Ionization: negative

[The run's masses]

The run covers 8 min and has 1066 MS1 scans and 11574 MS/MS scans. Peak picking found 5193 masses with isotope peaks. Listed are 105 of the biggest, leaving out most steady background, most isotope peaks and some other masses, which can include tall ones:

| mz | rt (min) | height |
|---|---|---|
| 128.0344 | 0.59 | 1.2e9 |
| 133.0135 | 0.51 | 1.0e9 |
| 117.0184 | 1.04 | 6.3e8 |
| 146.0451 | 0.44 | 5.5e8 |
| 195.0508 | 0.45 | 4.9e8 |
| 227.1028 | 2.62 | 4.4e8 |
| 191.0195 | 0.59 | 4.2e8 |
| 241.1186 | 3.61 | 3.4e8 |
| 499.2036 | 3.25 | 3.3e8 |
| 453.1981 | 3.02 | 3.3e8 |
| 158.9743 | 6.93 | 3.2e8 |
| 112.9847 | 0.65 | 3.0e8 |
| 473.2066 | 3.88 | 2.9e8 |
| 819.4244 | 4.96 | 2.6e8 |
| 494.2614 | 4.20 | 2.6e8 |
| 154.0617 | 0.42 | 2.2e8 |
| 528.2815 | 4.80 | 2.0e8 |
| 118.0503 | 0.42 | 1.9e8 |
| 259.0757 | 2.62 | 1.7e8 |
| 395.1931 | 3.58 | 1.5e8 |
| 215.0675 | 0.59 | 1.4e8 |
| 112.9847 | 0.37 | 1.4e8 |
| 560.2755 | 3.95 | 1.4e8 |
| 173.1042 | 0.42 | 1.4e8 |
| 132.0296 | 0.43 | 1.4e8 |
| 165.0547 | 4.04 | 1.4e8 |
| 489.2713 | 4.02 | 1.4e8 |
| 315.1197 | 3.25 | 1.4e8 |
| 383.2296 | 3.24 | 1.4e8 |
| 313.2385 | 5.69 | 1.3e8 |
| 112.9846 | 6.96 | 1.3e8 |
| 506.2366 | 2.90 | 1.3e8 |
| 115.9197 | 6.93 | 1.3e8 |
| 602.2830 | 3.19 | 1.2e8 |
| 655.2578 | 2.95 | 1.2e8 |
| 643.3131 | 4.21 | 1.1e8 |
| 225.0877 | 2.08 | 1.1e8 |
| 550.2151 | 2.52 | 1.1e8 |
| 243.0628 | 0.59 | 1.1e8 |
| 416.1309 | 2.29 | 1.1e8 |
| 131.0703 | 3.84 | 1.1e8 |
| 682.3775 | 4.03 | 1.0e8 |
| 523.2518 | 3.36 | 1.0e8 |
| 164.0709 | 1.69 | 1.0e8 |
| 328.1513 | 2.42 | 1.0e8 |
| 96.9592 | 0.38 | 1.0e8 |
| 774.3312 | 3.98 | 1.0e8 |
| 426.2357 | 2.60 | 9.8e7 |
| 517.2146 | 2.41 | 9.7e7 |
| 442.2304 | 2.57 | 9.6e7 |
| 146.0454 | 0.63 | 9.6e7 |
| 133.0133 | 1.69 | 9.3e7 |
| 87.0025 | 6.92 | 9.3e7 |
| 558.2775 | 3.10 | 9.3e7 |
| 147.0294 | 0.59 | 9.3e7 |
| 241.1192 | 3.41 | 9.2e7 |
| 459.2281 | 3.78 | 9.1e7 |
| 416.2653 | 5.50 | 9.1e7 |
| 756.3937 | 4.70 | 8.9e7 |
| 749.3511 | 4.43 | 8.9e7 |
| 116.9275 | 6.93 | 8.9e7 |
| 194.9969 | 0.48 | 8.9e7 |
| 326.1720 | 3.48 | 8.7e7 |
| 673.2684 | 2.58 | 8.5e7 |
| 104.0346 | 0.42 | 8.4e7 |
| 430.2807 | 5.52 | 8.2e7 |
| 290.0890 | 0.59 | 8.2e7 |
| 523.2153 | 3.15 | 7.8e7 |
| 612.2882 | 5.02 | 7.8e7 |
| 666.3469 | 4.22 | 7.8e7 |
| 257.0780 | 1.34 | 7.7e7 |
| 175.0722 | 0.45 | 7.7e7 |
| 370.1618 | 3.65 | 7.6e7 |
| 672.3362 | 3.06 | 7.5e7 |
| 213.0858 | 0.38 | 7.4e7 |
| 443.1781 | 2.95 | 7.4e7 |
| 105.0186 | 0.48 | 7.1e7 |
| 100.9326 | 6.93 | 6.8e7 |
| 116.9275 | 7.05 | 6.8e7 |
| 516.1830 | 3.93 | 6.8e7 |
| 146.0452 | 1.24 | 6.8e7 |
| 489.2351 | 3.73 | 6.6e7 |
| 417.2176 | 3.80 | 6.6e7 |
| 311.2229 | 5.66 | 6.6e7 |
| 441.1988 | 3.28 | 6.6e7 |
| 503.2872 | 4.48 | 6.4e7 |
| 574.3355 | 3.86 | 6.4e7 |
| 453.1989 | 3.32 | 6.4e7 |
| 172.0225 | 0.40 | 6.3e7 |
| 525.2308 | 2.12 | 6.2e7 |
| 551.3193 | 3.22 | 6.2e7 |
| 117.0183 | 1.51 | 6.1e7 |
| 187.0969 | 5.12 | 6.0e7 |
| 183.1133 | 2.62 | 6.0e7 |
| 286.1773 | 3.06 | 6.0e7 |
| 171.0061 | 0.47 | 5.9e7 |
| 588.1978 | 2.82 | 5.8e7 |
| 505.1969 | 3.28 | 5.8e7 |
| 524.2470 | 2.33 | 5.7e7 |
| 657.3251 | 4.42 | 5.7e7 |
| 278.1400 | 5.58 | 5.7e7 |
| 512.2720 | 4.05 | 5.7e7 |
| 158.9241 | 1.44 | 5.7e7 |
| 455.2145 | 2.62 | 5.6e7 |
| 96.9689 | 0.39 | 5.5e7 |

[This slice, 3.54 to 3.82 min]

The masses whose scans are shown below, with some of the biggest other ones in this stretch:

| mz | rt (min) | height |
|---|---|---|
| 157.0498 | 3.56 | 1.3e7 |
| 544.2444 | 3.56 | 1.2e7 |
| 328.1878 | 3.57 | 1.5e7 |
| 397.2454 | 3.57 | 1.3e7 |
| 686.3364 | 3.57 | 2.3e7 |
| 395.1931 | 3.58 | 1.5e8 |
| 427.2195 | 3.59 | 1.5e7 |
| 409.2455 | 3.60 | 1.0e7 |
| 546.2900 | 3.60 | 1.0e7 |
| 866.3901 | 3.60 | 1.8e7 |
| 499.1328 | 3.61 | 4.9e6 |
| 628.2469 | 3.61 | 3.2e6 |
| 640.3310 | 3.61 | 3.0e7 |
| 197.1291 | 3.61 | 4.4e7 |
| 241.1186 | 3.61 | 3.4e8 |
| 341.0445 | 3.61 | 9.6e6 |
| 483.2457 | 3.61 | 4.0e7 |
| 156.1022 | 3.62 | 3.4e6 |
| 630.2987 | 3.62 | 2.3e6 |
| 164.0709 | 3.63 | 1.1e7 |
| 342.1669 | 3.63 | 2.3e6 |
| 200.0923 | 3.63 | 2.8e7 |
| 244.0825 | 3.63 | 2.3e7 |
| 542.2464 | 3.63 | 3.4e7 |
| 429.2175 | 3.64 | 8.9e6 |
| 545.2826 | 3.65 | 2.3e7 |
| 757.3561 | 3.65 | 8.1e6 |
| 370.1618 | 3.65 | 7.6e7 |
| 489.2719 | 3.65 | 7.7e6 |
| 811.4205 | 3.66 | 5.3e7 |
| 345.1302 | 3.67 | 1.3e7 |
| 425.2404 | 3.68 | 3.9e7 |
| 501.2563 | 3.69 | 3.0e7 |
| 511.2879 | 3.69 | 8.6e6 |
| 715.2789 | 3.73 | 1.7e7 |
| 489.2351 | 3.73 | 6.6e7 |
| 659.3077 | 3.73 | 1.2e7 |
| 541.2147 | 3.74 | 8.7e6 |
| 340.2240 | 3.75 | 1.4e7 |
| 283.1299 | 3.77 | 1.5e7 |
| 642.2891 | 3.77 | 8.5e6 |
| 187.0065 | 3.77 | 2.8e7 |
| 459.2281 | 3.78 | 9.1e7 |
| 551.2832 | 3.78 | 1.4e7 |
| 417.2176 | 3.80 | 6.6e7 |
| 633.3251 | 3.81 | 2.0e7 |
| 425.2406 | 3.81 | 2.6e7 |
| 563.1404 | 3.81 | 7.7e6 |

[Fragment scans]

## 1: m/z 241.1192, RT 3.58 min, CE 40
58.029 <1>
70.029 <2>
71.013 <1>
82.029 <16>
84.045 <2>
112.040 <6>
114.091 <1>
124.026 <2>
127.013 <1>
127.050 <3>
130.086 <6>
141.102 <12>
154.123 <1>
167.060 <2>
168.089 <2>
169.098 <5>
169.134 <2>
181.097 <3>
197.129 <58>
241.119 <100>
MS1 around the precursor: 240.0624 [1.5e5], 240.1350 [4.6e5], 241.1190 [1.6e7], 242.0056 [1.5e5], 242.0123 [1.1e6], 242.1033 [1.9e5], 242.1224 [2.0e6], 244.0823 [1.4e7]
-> Ion formula C11H17N2O4-; adduct and structure open. Possibly formed in the source.
Assigned peaks:
82.029 C4H4NO-
112.040 C5H6NO2-
127.050 C5H7N2O2-
130.086 C6H12NO2-
141.102 C7H13N2O-
169.098 C8H13N2O2-
181.097 C9H13N2O2-
197.129 C10H17N2O2-
241.119 precursor

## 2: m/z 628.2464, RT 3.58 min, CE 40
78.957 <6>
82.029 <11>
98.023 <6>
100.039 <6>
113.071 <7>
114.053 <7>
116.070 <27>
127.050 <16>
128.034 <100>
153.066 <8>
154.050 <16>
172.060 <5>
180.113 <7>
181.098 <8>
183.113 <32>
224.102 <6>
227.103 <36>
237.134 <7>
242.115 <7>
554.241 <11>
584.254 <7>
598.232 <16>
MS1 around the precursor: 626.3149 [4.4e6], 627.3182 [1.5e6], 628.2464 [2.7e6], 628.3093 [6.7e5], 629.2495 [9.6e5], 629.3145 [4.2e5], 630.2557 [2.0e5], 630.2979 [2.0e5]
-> Losses from the precursor: CH2O to 598.232, C2H2O3 to 554.241. By mass alone: 128.034 C5H6NO3-, 116.070 C5H10NO2-, 113.071 C5H9N2O-.

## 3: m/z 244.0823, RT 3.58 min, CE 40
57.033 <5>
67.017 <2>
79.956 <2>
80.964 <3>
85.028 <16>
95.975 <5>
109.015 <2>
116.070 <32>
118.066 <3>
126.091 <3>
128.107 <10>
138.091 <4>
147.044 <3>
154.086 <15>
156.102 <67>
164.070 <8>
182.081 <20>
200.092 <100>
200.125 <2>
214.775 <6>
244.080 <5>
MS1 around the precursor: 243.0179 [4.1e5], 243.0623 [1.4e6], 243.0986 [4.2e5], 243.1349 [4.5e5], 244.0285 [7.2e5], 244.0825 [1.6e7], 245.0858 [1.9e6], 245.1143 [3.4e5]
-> Ion formula C10H14NO6-; adduct and structure open. Class: Carboxylic acids and derivatives.
Assigned peaks:
57.033 C3H5O-
85.028 C4H5O2-
116.070 C5H10NO2-
128.107 C7H14NO-
138.091 C8H12NO-
154.086 C8H12NO2-
156.102 C8H14NO2-
164.070 C9H10NO2-
182.081 C9H12NO3-
200.092 C9H14NO4-
244.080 precursor

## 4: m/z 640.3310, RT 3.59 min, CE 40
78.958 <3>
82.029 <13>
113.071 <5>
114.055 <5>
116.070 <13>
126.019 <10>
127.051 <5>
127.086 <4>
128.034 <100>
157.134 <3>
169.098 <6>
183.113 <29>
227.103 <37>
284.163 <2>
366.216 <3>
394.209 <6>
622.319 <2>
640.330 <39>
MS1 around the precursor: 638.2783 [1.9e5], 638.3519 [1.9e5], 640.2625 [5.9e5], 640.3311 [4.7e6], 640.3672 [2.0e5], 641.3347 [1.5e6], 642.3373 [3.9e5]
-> Likely formula C28H47N7O10 ([M-H]-, ion C28H46N7O10-). Class: Carboxylic acids and derivatives.
Assigned peaks:
82.029 C4H4NO-
113.071 C5H9N2O-
114.055 C5H8NO2-
116.070 C5H10NO2-
126.019 C5H4NO3-
127.051 C5H7N2O2-
127.086 C6H11N2O-
128.034 C5H6NO3-
169.098 C8H13N2O2-
183.113 C9H15N2O2-
394.209 C18H28N5O5-
640.330 precursor

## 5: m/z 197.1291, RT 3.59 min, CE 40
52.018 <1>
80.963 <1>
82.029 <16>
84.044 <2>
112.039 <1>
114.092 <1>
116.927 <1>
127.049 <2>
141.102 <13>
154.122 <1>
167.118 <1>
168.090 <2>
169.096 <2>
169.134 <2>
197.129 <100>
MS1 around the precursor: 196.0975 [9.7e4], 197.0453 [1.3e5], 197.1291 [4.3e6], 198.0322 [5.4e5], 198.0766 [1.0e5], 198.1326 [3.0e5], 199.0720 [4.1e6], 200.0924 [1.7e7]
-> Elutes with scan 1, whose fragments include this mass, so it may be a piece broken off in the ion source. Going by this scan only: Ion formula C10H17N2O2-; adduct and structure open. Possibly formed in the source.
Assigned peaks:
82.029 C4H4NO-
84.044 C4H6NO-
112.039 C5H6NO2-
114.092 C6H12NO-
127.049 C5H7N2O2-
141.102 C7H13N2O-
154.122 C9H16NO-
167.118 C9H15N2O-
169.096 C8H13N2O2-
169.134 C9H17N2O-
197.129 precursor

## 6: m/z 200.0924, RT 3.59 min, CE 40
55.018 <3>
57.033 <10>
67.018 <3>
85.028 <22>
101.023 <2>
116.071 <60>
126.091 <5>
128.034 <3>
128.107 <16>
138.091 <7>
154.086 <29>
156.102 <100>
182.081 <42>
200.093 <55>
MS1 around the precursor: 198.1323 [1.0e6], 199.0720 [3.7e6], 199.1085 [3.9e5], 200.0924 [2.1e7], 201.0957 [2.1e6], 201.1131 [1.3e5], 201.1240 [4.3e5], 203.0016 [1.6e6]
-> Comes out with scan 3, whose fragments include this mass, so it may be a piece formed before the scan. Going by this scan only: Ion formula C9H14NO4-; adduct and structure open.
Assigned peaks:
57.033 C3H5O-
85.028 C4H5O2-
116.071 C5H10NO2-
126.091 C7H12NO-
128.107 C7H14NO-
138.091 C8H12NO-
154.086 C8H12NO2-
156.102 C8H14NO2-
182.081 C9H12NO3-
200.093 precursor

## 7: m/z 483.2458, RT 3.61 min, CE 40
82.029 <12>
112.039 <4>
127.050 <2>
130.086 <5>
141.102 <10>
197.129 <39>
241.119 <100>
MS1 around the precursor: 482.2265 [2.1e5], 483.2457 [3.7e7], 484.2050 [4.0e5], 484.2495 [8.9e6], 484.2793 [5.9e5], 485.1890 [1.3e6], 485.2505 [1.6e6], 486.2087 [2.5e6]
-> Ion formula probably C22H35N4O8-.
Assigned peaks:
82.029 C4H4NO-
130.086 C6H12NO2-
141.102 C7H13N2O-
197.129 C10H17N2O2-
241.119 C11H17N2O4-

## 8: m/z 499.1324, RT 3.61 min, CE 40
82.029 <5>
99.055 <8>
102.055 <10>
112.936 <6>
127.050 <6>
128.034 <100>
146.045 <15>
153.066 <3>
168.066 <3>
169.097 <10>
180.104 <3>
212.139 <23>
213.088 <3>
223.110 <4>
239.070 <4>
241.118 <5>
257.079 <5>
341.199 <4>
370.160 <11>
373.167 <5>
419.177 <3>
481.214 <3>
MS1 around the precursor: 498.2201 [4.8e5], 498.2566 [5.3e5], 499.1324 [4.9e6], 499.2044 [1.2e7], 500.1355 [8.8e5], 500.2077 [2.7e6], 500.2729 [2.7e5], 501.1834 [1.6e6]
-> By mass alone: 128.034 C5H6NO3-, 102.055 C4H8NO2-. The spectrum may be mixed.

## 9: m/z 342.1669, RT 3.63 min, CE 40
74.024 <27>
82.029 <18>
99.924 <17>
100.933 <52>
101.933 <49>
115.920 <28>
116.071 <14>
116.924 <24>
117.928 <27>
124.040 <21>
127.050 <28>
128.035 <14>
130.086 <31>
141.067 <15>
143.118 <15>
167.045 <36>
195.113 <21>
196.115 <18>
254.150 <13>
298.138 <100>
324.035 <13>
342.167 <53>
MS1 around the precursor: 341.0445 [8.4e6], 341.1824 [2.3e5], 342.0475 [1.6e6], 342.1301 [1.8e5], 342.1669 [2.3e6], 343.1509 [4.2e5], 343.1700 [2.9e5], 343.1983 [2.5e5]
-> By mass alone: 128.035 C5H6NO3-, 116.071 C5H10NO2-, 82.029 C4H4NO-, 74.024 C2H4NO2-.

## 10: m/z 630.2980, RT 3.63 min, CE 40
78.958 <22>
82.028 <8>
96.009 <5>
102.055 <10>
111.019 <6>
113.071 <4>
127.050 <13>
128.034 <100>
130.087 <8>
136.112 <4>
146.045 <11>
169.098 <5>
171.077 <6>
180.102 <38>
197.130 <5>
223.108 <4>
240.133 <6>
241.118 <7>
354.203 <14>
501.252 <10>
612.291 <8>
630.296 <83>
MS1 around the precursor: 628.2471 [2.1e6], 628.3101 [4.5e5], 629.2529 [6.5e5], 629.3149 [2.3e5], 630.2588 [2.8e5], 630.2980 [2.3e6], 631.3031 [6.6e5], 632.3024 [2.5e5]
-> Losses from the precursor: C5H7NO3 to 501.252. By mass alone: 128.034 C5H6NO3-, 102.055 C4H8NO2-.

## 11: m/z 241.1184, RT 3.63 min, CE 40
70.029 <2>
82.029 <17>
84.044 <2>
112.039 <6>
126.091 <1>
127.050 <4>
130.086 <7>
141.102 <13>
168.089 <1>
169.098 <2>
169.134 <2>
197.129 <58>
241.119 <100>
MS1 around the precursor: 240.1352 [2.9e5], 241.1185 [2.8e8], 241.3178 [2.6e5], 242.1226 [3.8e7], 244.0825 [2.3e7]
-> Ion formula C11H17N2O4-; adduct and structure open. Class: Carboxylic acids and derivatives. Possibly formed in the source.
Assigned peaks:
82.029 C4H4NO-
112.039 C5H6NO2-
127.050 C5H7N2O2-
130.086 C6H12NO2-
141.102 C7H13N2O-
197.129 C10H17N2O2-
241.119 precursor

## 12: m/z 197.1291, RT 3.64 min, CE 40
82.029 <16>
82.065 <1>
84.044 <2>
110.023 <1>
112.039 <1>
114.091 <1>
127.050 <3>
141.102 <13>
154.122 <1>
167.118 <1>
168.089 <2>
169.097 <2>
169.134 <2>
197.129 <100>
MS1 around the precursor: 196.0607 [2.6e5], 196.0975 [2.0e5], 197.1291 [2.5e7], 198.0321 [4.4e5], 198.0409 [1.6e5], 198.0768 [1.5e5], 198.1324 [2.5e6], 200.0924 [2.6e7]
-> Appears at about the same time as scan 1, whose fragments include this mass, so it may be a piece broken off in the ion source. Without that clue: Ion formula C10H17N2O2-; adduct and structure open. Class: Carboxylic acids and derivatives. Possibly formed in the source.
Assigned peaks:
82.029 C4H4NO-
84.044 C4H6NO-
110.023 C5H4NO2-
114.091 C6H12NO-
127.050 C5H7N2O2-
141.102 C7H13N2O-
154.122 C9H16NO-
169.097 C8H13N2O2-
169.134 C9H17N2O-
197.129 precursor

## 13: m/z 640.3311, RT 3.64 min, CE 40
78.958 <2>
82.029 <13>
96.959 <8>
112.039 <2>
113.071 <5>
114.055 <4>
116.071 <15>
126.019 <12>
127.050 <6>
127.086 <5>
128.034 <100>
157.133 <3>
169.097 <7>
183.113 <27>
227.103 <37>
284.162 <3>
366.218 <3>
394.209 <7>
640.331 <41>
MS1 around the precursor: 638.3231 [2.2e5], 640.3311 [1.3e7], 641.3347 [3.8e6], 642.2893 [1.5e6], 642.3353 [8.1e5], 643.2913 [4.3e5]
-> Likely formula C28H47N7O10 ([M-H]-, ion C28H46N7O10-).
Assigned peaks:
82.029 C4H4NO-
113.071 C5H9N2O-
116.071 C5H10NO2-
126.019 C5H4NO3-
127.050 C5H7N2O2-
127.086 C6H11N2O-
128.034 C5H6NO3-
169.097 C8H13N2O2-
183.113 C9H15N2O2-
394.209 C18H28N5O5-
640.331 precursor

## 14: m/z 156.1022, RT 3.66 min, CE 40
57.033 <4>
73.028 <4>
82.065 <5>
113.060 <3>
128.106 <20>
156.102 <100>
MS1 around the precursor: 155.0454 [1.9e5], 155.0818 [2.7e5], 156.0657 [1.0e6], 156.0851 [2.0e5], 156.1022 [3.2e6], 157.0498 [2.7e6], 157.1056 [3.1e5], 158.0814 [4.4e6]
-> Appears at about the same time as scan 3, whose fragments include this mass, so it may be a piece formed before the scan. Going by this scan only: Ion formula C8H14NO2-; adduct and structure open.
Assigned peaks:
57.033 C3H5O-
73.028 C3H5O2-
82.065 C5H8N-
113.060 C6H9O2-
128.106 C7H14NO-
156.102 precursor

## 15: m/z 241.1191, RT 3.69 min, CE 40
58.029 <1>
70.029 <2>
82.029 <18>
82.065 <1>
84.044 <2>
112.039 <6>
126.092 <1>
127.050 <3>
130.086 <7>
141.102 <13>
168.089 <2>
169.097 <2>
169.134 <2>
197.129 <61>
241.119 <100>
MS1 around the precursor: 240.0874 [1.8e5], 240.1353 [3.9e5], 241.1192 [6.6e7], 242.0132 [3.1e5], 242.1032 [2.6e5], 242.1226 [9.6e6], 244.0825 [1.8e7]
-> Ion formula C11H17N2O4-; adduct and structure open. Class: Carboxylic acids and derivatives. Possibly formed in the source.
Assigned peaks:
82.029 C4H4NO-
112.039 C5H6NO2-
127.050 C5H7N2O2-
130.086 C6H12NO2-
141.102 C7H13N2O-
197.129 C10H17N2O2-
241.119 precursor

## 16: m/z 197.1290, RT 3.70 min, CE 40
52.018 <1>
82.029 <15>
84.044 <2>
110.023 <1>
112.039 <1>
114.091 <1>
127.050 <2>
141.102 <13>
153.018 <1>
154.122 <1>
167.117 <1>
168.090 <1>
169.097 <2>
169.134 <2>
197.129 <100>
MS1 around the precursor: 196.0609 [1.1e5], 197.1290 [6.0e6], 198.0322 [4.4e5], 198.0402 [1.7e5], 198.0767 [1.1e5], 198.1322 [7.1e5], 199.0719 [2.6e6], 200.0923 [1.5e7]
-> Appears at about the same time as scan 1, which has this ion among its fragments, so it may be a piece broken off in the ion source. From this scan alone: Ion formula C10H17N2O2-; adduct and structure open. Possibly formed in the source.
Assigned peaks:
82.029 C4H4NO-
84.044 C4H6NO-
112.039 C5H6NO2-
114.091 C6H12NO-
127.050 C5H7N2O2-
141.102 C7H13N2O-
154.122 C9H16NO-
169.097 C8H13N2O2-
169.134 C9H17N2O-
197.129 precursor

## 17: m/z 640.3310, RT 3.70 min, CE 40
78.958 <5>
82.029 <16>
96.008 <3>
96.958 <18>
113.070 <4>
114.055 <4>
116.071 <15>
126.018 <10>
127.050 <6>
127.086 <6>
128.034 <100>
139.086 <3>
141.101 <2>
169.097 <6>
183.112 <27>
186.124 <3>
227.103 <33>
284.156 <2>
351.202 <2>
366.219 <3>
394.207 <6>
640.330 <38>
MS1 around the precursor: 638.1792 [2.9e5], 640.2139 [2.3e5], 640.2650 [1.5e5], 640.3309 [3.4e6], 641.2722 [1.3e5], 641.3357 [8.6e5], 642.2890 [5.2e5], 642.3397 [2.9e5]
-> Likely formula C28H47N7O10 ([M-H]-, ion C28H46N7O10-).
Assigned peaks:
82.029 C4H4NO-
113.070 C5H9N2O-
114.055 C5H8NO2-
116.071 C5H10NO2-
126.018 C5H4NO3-
127.050 C5H7N2O2-
127.086 C6H11N2O-
128.034 C5H6NO3-
169.097 C8H13N2O2-
183.112 C9H15N2O2-
640.330 precursor

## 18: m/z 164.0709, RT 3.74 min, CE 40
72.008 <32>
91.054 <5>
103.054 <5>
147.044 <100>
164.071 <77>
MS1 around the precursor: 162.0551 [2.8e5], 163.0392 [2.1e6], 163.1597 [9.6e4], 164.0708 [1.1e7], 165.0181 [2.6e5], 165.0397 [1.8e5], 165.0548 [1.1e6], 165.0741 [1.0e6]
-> Phenylalanine, NC(Cc1ccccc1)C(=O)O; C9H11NO2, [M-H]-. No standard was run. Class: Carboxylic acids and derivatives.
Candidates for C9H11NO2 [M-H]-, with the chance of each:
Phenylalanine, NC(Cc1ccccc1)C(=O)O 0.97
other 0.03
Assigned peaks:
72.008 C2H2NO2-
91.054 C7H7- from *Cc1ccccc1
103.054 C8H7-
147.044 C9H7O2-
164.071 precursor

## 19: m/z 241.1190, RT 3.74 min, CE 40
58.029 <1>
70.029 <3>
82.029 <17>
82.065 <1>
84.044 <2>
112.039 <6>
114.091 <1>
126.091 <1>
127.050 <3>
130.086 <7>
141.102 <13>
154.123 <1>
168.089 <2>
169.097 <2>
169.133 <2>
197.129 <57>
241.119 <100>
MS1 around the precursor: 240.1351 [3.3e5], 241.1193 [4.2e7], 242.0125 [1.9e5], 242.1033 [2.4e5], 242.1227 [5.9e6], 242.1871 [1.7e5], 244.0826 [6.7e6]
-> Ion formula C11H17N2O4-; adduct and structure open. Possibly formed in the source.
Assigned peaks:
70.029 C3H4NO-
82.029 C4H4NO-
112.039 C5H6NO2-
127.050 C5H7N2O2-
130.086 C6H12NO2-
141.102 C7H13N2O-
169.097 C8H13N2O2-
197.129 C10H17N2O2-
241.119 precursor

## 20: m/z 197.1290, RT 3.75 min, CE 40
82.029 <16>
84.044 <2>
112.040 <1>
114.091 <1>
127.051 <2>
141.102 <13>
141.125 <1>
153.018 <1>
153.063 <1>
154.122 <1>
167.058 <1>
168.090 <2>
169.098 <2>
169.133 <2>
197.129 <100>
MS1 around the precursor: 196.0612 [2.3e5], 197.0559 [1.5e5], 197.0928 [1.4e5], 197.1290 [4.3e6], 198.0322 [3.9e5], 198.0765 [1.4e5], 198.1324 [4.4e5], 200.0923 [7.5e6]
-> Elutes with scan 1, whose fragments include this mass, so it may be a piece formed before the scan. Without that clue: Ion formula C10H17N2O2-; adduct and structure open. Possibly formed in the source.
Assigned peaks:
82.029 C4H4NO-
84.044 C4H6NO-
112.040 C5H6NO2-
114.091 C6H12NO-
127.051 C5H7N2O2-
141.102 C7H13N2O-
154.122 C9H16NO-
169.098 C8H13N2O2-
169.133 C9H17N2O-
197.129 precursor

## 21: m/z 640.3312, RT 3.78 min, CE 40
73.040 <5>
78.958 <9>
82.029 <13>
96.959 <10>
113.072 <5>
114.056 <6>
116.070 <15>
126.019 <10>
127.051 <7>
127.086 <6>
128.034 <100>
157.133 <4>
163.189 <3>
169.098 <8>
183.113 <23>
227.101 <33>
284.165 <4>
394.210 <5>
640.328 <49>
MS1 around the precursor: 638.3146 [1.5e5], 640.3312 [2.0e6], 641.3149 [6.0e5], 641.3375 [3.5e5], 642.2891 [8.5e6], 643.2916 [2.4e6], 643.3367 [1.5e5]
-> Likely formula C28H47N7O10 ([M-H]-, ion C28H46N7O10-).
Assigned peaks:
73.040 C2H5N2O-
82.029 C4H4NO-
113.072 C5H9N2O-
114.056 C5H8NO2-
126.019 C5H4NO3-
127.051 C5H7N2O2-
127.086 C6H11N2O-
128.034 C5H6NO3-
169.098 C8H13N2O2-
183.113 C9H15N2O2-
227.101 C10H15N2O4-
640.328 precursor

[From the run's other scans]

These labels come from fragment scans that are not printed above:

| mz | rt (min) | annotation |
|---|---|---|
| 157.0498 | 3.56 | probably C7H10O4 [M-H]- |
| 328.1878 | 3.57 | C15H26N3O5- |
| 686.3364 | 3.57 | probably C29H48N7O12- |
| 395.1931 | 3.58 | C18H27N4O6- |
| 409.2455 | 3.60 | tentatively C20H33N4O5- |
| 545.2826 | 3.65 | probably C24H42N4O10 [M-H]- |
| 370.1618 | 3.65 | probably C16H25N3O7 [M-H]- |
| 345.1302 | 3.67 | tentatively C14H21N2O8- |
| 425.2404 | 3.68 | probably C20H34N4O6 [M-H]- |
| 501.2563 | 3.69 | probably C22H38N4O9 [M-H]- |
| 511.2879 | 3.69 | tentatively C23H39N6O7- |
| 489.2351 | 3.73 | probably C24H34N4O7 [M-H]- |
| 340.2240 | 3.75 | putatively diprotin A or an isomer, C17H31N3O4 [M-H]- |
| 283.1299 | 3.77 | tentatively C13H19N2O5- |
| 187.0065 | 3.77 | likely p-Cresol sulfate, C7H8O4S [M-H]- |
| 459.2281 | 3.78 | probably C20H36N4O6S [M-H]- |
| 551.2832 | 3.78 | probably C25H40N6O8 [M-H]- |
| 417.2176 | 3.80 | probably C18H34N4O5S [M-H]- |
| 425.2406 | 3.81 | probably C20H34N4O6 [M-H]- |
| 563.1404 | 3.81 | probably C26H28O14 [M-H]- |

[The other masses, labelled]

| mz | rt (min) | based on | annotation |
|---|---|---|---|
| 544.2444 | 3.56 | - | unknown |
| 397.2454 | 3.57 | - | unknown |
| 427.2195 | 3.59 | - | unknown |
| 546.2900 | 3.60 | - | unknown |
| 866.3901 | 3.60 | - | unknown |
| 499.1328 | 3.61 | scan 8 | unknown |
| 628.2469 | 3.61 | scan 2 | unknown |
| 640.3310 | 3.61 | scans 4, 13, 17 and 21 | probably C28H47N7O10 [M-H]- |
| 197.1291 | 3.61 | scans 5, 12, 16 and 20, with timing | C10H17N2O2-, probably an in-source fragment of the molecule that gives 241.1186 (C11H17N2O4-) |
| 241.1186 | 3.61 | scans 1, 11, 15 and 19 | C11H17N2O4- |
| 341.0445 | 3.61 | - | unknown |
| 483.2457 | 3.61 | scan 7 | tentatively C22H35N4O8- |
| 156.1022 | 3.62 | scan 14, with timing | C8H14NO2-, probably an in-source fragment of the molecule that gives 200.0923 (C9H14NO4-) |
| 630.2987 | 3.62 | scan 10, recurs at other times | unknown (perhaps background, or a peak's tail) |
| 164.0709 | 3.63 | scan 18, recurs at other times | Phenylalanine, C9H11NO2 [M-H]- (perhaps background, or a peak's tail) |
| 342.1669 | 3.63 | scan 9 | unknown |
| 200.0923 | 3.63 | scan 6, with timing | C9H14NO4-, probably an in-source fragment of the molecule that gives 244.0825 (C10H14NO6-) |
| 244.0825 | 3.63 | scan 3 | C10H14NO6- |
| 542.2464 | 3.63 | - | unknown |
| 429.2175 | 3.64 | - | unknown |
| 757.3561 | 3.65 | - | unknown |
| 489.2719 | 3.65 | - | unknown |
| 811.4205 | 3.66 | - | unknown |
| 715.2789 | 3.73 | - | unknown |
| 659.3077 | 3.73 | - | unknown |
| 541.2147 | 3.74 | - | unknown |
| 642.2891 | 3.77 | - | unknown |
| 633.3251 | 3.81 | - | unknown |